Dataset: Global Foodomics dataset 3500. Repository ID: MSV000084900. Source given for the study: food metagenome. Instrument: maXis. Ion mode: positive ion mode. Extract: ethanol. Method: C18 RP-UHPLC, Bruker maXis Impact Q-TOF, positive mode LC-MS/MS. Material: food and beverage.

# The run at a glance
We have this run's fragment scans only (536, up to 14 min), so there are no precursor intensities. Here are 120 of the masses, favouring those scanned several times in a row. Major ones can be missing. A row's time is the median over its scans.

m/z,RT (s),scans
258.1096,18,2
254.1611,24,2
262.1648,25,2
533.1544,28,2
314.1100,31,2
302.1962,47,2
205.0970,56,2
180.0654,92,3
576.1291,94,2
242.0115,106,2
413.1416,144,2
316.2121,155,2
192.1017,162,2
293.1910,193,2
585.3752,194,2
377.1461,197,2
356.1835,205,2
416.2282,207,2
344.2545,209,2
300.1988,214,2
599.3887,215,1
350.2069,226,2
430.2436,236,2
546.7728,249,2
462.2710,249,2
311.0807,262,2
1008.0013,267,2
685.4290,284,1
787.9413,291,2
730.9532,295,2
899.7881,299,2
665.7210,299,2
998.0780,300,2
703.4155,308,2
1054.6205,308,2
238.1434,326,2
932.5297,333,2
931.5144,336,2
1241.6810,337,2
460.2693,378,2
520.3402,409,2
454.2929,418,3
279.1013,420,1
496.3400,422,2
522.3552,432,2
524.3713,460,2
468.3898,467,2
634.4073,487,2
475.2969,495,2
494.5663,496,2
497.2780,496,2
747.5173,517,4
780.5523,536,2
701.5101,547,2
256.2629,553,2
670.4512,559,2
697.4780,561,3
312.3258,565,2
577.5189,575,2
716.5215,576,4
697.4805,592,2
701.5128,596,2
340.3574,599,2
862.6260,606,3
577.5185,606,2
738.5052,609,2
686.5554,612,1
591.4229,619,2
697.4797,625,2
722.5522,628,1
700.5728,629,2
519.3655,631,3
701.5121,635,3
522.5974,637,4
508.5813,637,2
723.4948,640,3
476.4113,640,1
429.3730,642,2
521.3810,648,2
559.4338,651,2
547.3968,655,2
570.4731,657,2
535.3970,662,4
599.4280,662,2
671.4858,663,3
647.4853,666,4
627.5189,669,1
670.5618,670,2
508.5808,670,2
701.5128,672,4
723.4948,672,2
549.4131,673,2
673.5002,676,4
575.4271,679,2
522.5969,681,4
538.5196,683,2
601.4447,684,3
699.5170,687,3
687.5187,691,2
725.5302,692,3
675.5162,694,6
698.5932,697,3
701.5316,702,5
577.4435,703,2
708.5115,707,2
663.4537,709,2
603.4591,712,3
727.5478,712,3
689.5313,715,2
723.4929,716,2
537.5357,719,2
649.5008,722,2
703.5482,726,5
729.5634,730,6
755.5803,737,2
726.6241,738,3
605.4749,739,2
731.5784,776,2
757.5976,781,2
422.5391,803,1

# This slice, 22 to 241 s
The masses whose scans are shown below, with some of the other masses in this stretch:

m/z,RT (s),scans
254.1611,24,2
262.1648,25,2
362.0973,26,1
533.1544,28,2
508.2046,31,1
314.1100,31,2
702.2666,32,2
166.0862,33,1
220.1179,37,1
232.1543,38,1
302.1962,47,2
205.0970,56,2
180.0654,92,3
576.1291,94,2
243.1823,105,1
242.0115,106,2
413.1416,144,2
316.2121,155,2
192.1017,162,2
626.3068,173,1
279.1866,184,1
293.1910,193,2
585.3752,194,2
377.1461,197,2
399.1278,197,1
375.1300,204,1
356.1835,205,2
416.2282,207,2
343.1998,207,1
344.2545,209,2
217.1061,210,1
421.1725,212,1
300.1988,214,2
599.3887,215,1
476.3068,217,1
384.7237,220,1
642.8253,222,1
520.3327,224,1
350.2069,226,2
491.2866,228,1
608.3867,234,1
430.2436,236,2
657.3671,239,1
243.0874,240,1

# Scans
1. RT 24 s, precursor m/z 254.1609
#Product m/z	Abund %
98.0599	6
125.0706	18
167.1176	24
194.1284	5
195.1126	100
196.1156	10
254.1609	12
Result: Tentatively Verpacamide A, NC(N)=NCCCC1NC(=O)C2CCCN2C1=O or a related isomer (C11H19N5O2, [M+H]+). Estimated probability 0.68.
Peak assignments:
- 254.1609 C11H20N5O2+ precursor
- 195.1126 C10H15N2O2+ (loss of CH5N3)
- 194.1284 C10H16N3O+ (loss of CH4N2O)
- 167.1176 C9H15N2O+ (loss of C2H5N3O)
- 125.0706 C6H9N2O+
- 98.0599 C5H8NO+

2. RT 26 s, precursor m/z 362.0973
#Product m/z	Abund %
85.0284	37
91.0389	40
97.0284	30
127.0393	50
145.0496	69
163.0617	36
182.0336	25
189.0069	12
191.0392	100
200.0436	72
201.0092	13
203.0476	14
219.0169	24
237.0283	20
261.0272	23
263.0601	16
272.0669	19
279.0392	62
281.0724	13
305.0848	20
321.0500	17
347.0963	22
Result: Losses from the precursor: C6H10O5 to 200.0436, C6H12O6 to 182.0336. Low-mass fragments fit 127.0393 C6H7O3+, 97.0284 C5H5O2+, 91.0389 C3H7O3+, 85.0284 C4H5O2+. Tentative formulas, best first: C12H22NNaO8P+ 0.12. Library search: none.

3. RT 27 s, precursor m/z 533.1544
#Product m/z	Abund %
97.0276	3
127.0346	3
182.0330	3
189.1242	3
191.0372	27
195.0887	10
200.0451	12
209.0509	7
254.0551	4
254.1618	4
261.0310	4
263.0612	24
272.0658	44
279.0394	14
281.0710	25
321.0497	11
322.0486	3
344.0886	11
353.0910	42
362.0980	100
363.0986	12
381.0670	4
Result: Losses from the precursor: C6H12O6 to 353.0910. Tentative formulas, best first: C20H29N4O11S+ 0.20. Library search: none.

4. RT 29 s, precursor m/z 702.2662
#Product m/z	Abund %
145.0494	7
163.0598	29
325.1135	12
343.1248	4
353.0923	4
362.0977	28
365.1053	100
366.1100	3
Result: Tentative formulas, best first: C40H41NNaO9+ 0.21. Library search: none.

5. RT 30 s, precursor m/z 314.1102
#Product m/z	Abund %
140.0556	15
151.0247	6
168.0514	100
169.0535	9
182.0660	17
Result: Likely formula C11H15N5O6 ([M+H]+, ion C11H16N5O6+). Estimated probability 0.99. Class: Purine nucleosides.
Peak assignments:
- 168.0514 C5H6N5O2+
- 151.0247 C5H3N4O2+
Ranked candidates for C11H15N5O6 [M+H]+:
- CC1(O)C(O)C(CO)OC1n1c(=O)[nH]c2c(=O)[nH]c(N)nc21: 0.11
- COC1C(O)C(CO)OC1n1c(=O)[nH]c2c(=O)[nH]c(N)nc21: 0.04
- COCC1OC(n2c(=O)[nH]c3c(=O)[nH]c(N)nc32)C(O)C1O: 0.04
- other: 0.81

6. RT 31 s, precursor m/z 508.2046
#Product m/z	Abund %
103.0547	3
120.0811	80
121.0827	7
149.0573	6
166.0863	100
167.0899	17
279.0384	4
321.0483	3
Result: Low-mass fragments fit 166.0863 C9H12NO2+, 120.0811 C8H10N+. Possible markers: 120.0811 (phenylalanine immonium). No confident formula. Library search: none.

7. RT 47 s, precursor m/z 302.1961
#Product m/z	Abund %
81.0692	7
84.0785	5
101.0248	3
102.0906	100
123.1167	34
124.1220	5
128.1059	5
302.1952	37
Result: [M+H]+ of C15H27NO5; best candidate, uncertain: CC1(C)CC(OC(=O)CCC(=O)O)CC(C)(C)N1CCO. Estimated probability 0.66.
Peak assignments:
- 302.1952 C15H28NO5+ precursor
- 128.1059 C7H14NO+
- 123.1167 C9H15+
- 102.0906 C5H12NO+
- 81.0692 C6H9+
Ranked candidates for C15H27NO5 [M+H]+:
- CC1(C)CC(OC(=O)CCC(=O)O)CC(C)(C)N1CCO: 0.66
- CC1(C)CC(O)CC(C)(C)N1CCOC(=O)CCC(=O)O: 0.05
- CCON1C(C)(C)CC(OC(=O)CCC(=O)O)CC1(C)C: 0.04
- CC(O)N1C(C)(C)CC(OC(=O)CCC(=O)O)CC1(C)C: 0.03
- other: 0.22

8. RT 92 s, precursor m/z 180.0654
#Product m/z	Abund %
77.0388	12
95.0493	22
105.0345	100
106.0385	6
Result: Ion formula C9H10NO3+; adduct and structure open. This scan alone may not settle the call.

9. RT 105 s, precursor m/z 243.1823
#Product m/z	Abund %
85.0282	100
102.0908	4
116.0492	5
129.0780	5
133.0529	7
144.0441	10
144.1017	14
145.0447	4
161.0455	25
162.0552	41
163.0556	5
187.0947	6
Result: Low-mass fragments fit 144.1017 C7H14NO2+. No confident formula. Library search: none.

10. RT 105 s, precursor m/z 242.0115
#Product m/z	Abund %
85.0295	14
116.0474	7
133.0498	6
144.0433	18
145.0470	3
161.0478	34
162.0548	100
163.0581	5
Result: Best ion formula, uncertain: C9H8NO5S+. The call may need more than this one scan. Estimated probability 0.72.
Peak assignments:
- 162.0548 C9H8NO2+ (loss of SO3)
- 144.0433 C9H6NO+ (loss of H2O4S)

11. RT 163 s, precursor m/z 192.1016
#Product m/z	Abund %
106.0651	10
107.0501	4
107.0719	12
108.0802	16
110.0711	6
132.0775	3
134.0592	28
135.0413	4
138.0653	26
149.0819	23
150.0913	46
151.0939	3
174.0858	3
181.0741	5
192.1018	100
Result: Ion formula C11H14NO2+; adduct and structure open. This scan alone may not settle the call. Estimated probability 0.98.
Peak assignments:
- 192.1018 C11H14NO2+ precursor
- 150.0913 C9H12NO+ (loss of C2H2O)
- 134.0592 C8H8NO+ (loss of C3H6O)
- 108.0802 C7H10N+ (loss of C4H4O2)
- 107.0719 C7H9N+•
- 106.0651 C7H8N+ (loss of C4H6O2)

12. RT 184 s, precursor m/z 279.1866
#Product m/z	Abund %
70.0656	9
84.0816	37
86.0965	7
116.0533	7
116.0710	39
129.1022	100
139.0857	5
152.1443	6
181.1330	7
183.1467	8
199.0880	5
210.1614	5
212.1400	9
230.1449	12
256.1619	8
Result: Low-mass fragments fit 129.1022 C6H13N2O+, 116.0710 C5H10NO2+, 86.0965 C5H12N+, 70.0656 C4H8N+. No confident formula. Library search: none.

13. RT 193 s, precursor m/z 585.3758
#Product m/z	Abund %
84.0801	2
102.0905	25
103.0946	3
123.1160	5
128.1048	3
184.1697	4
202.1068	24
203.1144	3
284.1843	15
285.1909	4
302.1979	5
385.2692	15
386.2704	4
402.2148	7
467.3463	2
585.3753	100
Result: Likely formula C30H52N2O9 ([M+H]+, ion C30H53N2O9+). Estimated probability 0.72.
Peak assignments:
- 585.3753 C30H53N2O9+ precursor
- 467.3463 C26H47N2O5+
- 385.2692 C20H37N2O5+
- 302.1979 C18H26N2O2+•
- 284.1843 C15H26NO4+
- 202.1068 C9H16NO4+
- 184.1697 C11H22NO+
- 123.1160 C9H15+
- 102.0905 C5H12NO+
- 84.0801 C5H10N+

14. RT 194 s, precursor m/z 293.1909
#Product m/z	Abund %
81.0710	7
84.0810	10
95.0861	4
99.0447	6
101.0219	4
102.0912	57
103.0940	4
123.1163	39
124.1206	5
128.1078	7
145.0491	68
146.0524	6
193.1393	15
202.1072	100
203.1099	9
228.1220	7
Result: Low-mass fragments fit 123.1163 C9H15+, 102.0912 C5H12NO+, 84.0810 C5H10N+. No confident formula. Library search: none.

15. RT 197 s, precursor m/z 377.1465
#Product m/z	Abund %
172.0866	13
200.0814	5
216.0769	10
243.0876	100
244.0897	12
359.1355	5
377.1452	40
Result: [M+H]+, C17H20N4O6, Cc1cc2nc3c(=O)[nH]c(=O)nc-3n(CC(O)C(O)C(O)CO)c2cc1C, Riboflavin [level 2]. Class: Pteridines and derivatives.
Peak assignments:
- 377.1452 C17H21N4O6+ precursor
- 359.1355 C17H19N4O5+ (loss of H2O)
- 243.0876 C12H11N4O2+ (*n1c2nc(=O)[nH]c(=O)c-2nc2cc(C)c(C)cc21)
- 200.0814 C11H10N3O+
- 172.0866 C10H10N3+

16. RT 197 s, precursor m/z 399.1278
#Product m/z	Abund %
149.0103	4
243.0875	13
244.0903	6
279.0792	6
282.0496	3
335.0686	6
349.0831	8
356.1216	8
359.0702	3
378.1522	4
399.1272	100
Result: Elutes with scan 15, and the two masses fit one molecule, C17H20N4O6, as [M+H]+ there and [M+Na]+ here. [M+Na]+ of C17H20N4O6; best candidate, uncertain: Riboflavin, Cc1cc2nc3c(=O)[nH]c(=O)nc-3n(CC(O)C(O)C(O)CO)c2cc1C. Estimated probability 0.55.
Peak assignments:
- 399.1272 C17H20N4NaO6+ precursor
- 356.1216 C16H19N3NaO5+ (loss of HNCO)
- 282.0496 C14H8N3O4+
Ranked candidates for C17H20N4O6 [M+Na]+:
- Riboflavin, Cc1cc2nc3c(=O)[nH]c(=O)nc-3n(CC(O)C(O)C(O)CO)c2cc1C: 0.55
- other: 0.45

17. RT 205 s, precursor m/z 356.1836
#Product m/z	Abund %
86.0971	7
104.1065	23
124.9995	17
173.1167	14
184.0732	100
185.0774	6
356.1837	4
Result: Likely the lipid LPC 6:0 (C14H30NO7P, [M+H]+). Estimated probability 0.75.
Peak assignments:
- 356.1837 C14H31NO7P+ precursor
- 184.0732 C5H15NO4P+
- 173.1167 C9H17O3+
- 124.9995 C2H6O4P+
- 104.1065 C5H14NO+
- 86.0971 C5H12N+

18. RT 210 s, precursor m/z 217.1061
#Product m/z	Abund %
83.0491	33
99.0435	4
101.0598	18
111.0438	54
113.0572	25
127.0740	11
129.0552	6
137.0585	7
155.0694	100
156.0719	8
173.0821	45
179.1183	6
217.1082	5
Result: [M+H]+ of C10H16O5; best candidate, uncertain: Lactone G (AA-DEG), O=C1CCCCC(=O)OCCOCCO1. Estimated probability 0.61.
Peak assignments:
- 217.1082 C10H17O5+ precursor
- 155.0694 C8H11O3+ (loss of C2H6O2)
- 137.0585 C8H9O2+
- 129.0552 C6H9O3+ (loss of C4H8O2)
- 127.0740 C7H11O2+ (loss of C3H6O3)
- 111.0438 C6H7O2+
- 101.0598 C5H9O2+
- 99.0435 C5H7O2+
- 83.0491 C5H7O+
Ranked candidates for C10H16O5 [M+H]+:
- Lactone G (AA-DEG), O=C1CCCCC(=O)OCCOCCO1: 0.61
- other: 0.39

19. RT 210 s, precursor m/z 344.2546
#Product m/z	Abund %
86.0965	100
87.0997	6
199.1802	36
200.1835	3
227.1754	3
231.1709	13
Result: Likely formula C17H33N3O4 ([M+H]+, ion C17H34N3O4+). Estimated probability 0.98.
Peak assignments:
- 199.1802 C11H23N2O+
- 86.0965 C5H12N+
Ranked candidates for C17H33N3O4 [M+H]+:
- Ile-Ile-Val, CCC(C)C(N)C(=O)NC(C(=O)NC(C(=O)O)C(C)C)C(C)CC: 0.18
- Leu-Ile-Val, CCC(C)C(NC(=O)C(N)CC(C)C)C(=O)NC(C(=O)O)C(C)C: 0.07
- Ile-Leu-Val, CCC(C)C(N)C(=O)NC(CC(C)C)C(=O)NC(C(=O)O)C(C)C: 0.07
- Leu-Leu-Val, CC(C)CC(N)C(=O)NC(CC(C)C)C(=O)NC(C(=O)O)C(C)C: 0.05
- other: 0.63

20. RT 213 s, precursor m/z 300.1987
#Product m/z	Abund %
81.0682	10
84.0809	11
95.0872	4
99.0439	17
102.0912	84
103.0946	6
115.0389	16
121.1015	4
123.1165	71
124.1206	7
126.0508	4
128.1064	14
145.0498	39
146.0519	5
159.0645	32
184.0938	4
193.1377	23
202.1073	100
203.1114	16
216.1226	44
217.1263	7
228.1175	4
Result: Likely magnesium adduct ion: MgC12H31NO4Na+. Estimated probability 0.56.

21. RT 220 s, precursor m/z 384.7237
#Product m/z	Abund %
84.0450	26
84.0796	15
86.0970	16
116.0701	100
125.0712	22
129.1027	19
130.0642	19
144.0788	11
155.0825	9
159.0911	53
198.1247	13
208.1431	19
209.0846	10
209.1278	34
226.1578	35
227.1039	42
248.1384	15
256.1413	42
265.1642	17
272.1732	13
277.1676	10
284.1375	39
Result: Low-mass fragments fit 159.0911 C10H11N2+, 130.0642 C9H8N+, 129.1027 C6H13N2O+, 125.0712 C6H9N2O+, 116.0701 C5H10NO2+, 86.0970 C5H12N+. Possible markers: 159.0911 (tryptophan immonium), 130.0642 (indole methylene), 86.0970 (leucine or isoleucine immonium). No confident formula. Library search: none.

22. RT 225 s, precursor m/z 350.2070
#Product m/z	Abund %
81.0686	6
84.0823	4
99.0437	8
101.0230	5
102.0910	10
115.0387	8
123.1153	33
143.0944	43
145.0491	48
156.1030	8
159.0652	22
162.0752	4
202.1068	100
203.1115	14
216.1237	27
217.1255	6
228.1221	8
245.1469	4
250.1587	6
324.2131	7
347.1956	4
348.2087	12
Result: Likely formula C18H27N3O4 ([M+H]+, ion C18H28N3O4+). This scan alone may not settle the call. Estimated probability 0.75.
Peak assignments:
- 228.1221 C11H18NO4+
- 202.1068 C9H16NO4+
- 162.0752 C6H12NO4+
- 159.0652 C7H11O4+
- 145.0491 C6H9O4+
- 115.0387 C5H7O3+
- 102.0910 C5H12NO+
- 101.0230 C4H5O3+
- 99.0437 C5H7O2+

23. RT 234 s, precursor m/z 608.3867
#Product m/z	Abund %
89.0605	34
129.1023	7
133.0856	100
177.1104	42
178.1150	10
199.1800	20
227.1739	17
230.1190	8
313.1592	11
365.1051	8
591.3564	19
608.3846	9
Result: [M+NH4]+ of C26H54O14, probably HO-PEG13-OH, OCCOCCOCCOCCOCCOCCOCCOCCOCCOCCOCCOCCOCCO. Estimated probability 0.77. Class: Organooxygen compounds. This scan alone may not settle the call.
Peak assignments:
- 608.3846 C26H58NO14+ precursor
- 591.3564 C26H55O14+ (loss of NH3)
- 313.1592 C23H21O+
- 133.0856 C6H13O3+ (*CCOCCOCCO)
Ranked candidates for C26H54O14 [M+NH4]+:
- HO-PEG13-OH, OCCOCCOCCOCCOCCOCCOCCOCCOCCOCCOCCOCCOCCO: 0.77
- other: 0.23

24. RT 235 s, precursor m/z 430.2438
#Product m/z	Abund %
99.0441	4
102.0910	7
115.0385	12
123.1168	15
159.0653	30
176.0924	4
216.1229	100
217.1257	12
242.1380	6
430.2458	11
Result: [M+H]+ of C21H35NO8, probably COC(=O)CCC(=O)OCCN1C(C)(C)CC(OC(=O)CCC(=O)OC)CC1(C)C. Estimated probability 0.78. Class: Carboxylic acids and derivatives.
Peak assignments:
- 430.2458 C21H36NO8+ precursor
- 242.1380 C12H20NO4+
- 216.1229 C10H18NO4+
- 159.0653 C7H11O4+ (*CCOC(=O)CCC(=O)OC)
- 123.1168 C9H15+
- 115.0385 C5H7O3+ (*C(=O)CCC(=O)OC)
- 102.0910 C5H12NO+
- 99.0441 C5H7O2+
Ranked candidates for C21H35NO8 [M+H]+:
- COC(=O)CCC(=O)OCCN1C(C)(C)CC(OC(=O)CCC(=O)OC)CC1(C)C: 0.78
- other: 0.22

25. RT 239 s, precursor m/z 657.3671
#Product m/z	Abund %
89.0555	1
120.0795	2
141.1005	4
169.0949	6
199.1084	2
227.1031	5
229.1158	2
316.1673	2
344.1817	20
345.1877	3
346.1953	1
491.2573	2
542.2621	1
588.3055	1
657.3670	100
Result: [M+Na]+ of C28H58O15, probably HO-PEG14-OH, OCCOCCOCCOCCOCCOCCOCCOCCOCCOCCOCCOCCOCCOCCO. Estimated probability 0.80. Class: Organooxygen compounds. This ion alone may not settle the call.
Peak assignments:
- 657.3670 C28H58NaO15+ precursor
- 344.1817 C17H28O7+•
- 316.1673 C19H24O4+•

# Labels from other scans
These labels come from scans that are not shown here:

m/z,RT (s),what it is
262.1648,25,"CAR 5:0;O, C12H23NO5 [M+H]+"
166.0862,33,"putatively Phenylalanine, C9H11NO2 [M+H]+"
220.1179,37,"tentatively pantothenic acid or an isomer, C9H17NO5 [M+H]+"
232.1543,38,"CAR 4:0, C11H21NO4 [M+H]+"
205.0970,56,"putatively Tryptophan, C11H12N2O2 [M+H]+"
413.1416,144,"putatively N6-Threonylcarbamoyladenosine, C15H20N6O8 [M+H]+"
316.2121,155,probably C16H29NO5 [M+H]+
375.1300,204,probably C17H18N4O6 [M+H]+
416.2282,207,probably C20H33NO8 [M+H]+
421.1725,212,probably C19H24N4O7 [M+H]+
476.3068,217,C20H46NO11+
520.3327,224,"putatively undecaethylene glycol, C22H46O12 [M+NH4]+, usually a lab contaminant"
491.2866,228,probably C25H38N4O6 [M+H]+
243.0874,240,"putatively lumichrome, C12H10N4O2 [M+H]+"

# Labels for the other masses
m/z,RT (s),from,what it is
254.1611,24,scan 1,"tentatively Verpacamide A or an isomer, C11H19N5O2 [M+H]+"
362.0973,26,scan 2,no label
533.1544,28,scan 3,no label
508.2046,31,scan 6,no label
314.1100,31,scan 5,probably C11H15N5O6 [M+H]+
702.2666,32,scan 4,no label
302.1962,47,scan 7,"tentatively CC1(C)CC(OC(=O)CCC(=O)O)CC(C)(C)N1CCO, C15H27NO5 [M+H]+, usually a lab contaminant"
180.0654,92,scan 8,probably C9H10NO3+
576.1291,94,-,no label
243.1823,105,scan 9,no label
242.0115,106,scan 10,tentatively C9H8NO5S+
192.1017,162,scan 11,probably C11H14NO2+
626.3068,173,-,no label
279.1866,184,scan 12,no label
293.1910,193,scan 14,no label
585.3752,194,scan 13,probably C30H52N2O9 [M+H]+
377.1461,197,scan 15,"putatively Riboflavin, C17H20N4O6 [M+H]+"
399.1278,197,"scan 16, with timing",probably [M+Na]+ of the molecule that gives 377.1461 (putatively Riboflavin)
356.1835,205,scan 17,"likely LPC 6:0, C14H30NO7P [M+H]+"
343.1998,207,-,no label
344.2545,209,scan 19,probably C17H33N3O4 [M+H]+
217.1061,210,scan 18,"tentatively Lactone G (AA-DEG), C10H16O5 [M+H]+, usually a lab contaminant"
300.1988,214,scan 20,probably a magnesium adduct ion
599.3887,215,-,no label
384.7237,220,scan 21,no label
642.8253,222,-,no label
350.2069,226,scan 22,probably C18H27N3O4 [M+H]+
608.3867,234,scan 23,"likely HO-PEG13-OH, C26H54O14 [M+NH4]+, usually a lab contaminant"
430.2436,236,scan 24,"likely COC(=O)CCC(=O)OCCN1C(C)(C)CC(OC(=O)CCC(=O)OC)CC1(C)C, C21H35NO8 [M+H]+, usually a lab contaminant"
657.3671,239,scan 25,"likely HO-PEG14-OH, C28H58O15 [M+Na]+, usually a lab contaminant"

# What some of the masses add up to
- At 197 s, 2 masses probably come from one molecule, putatively Riboflavin (C17H20N4O6): 377.1461 [M+H]+ and 399.1278 [M+Na]+.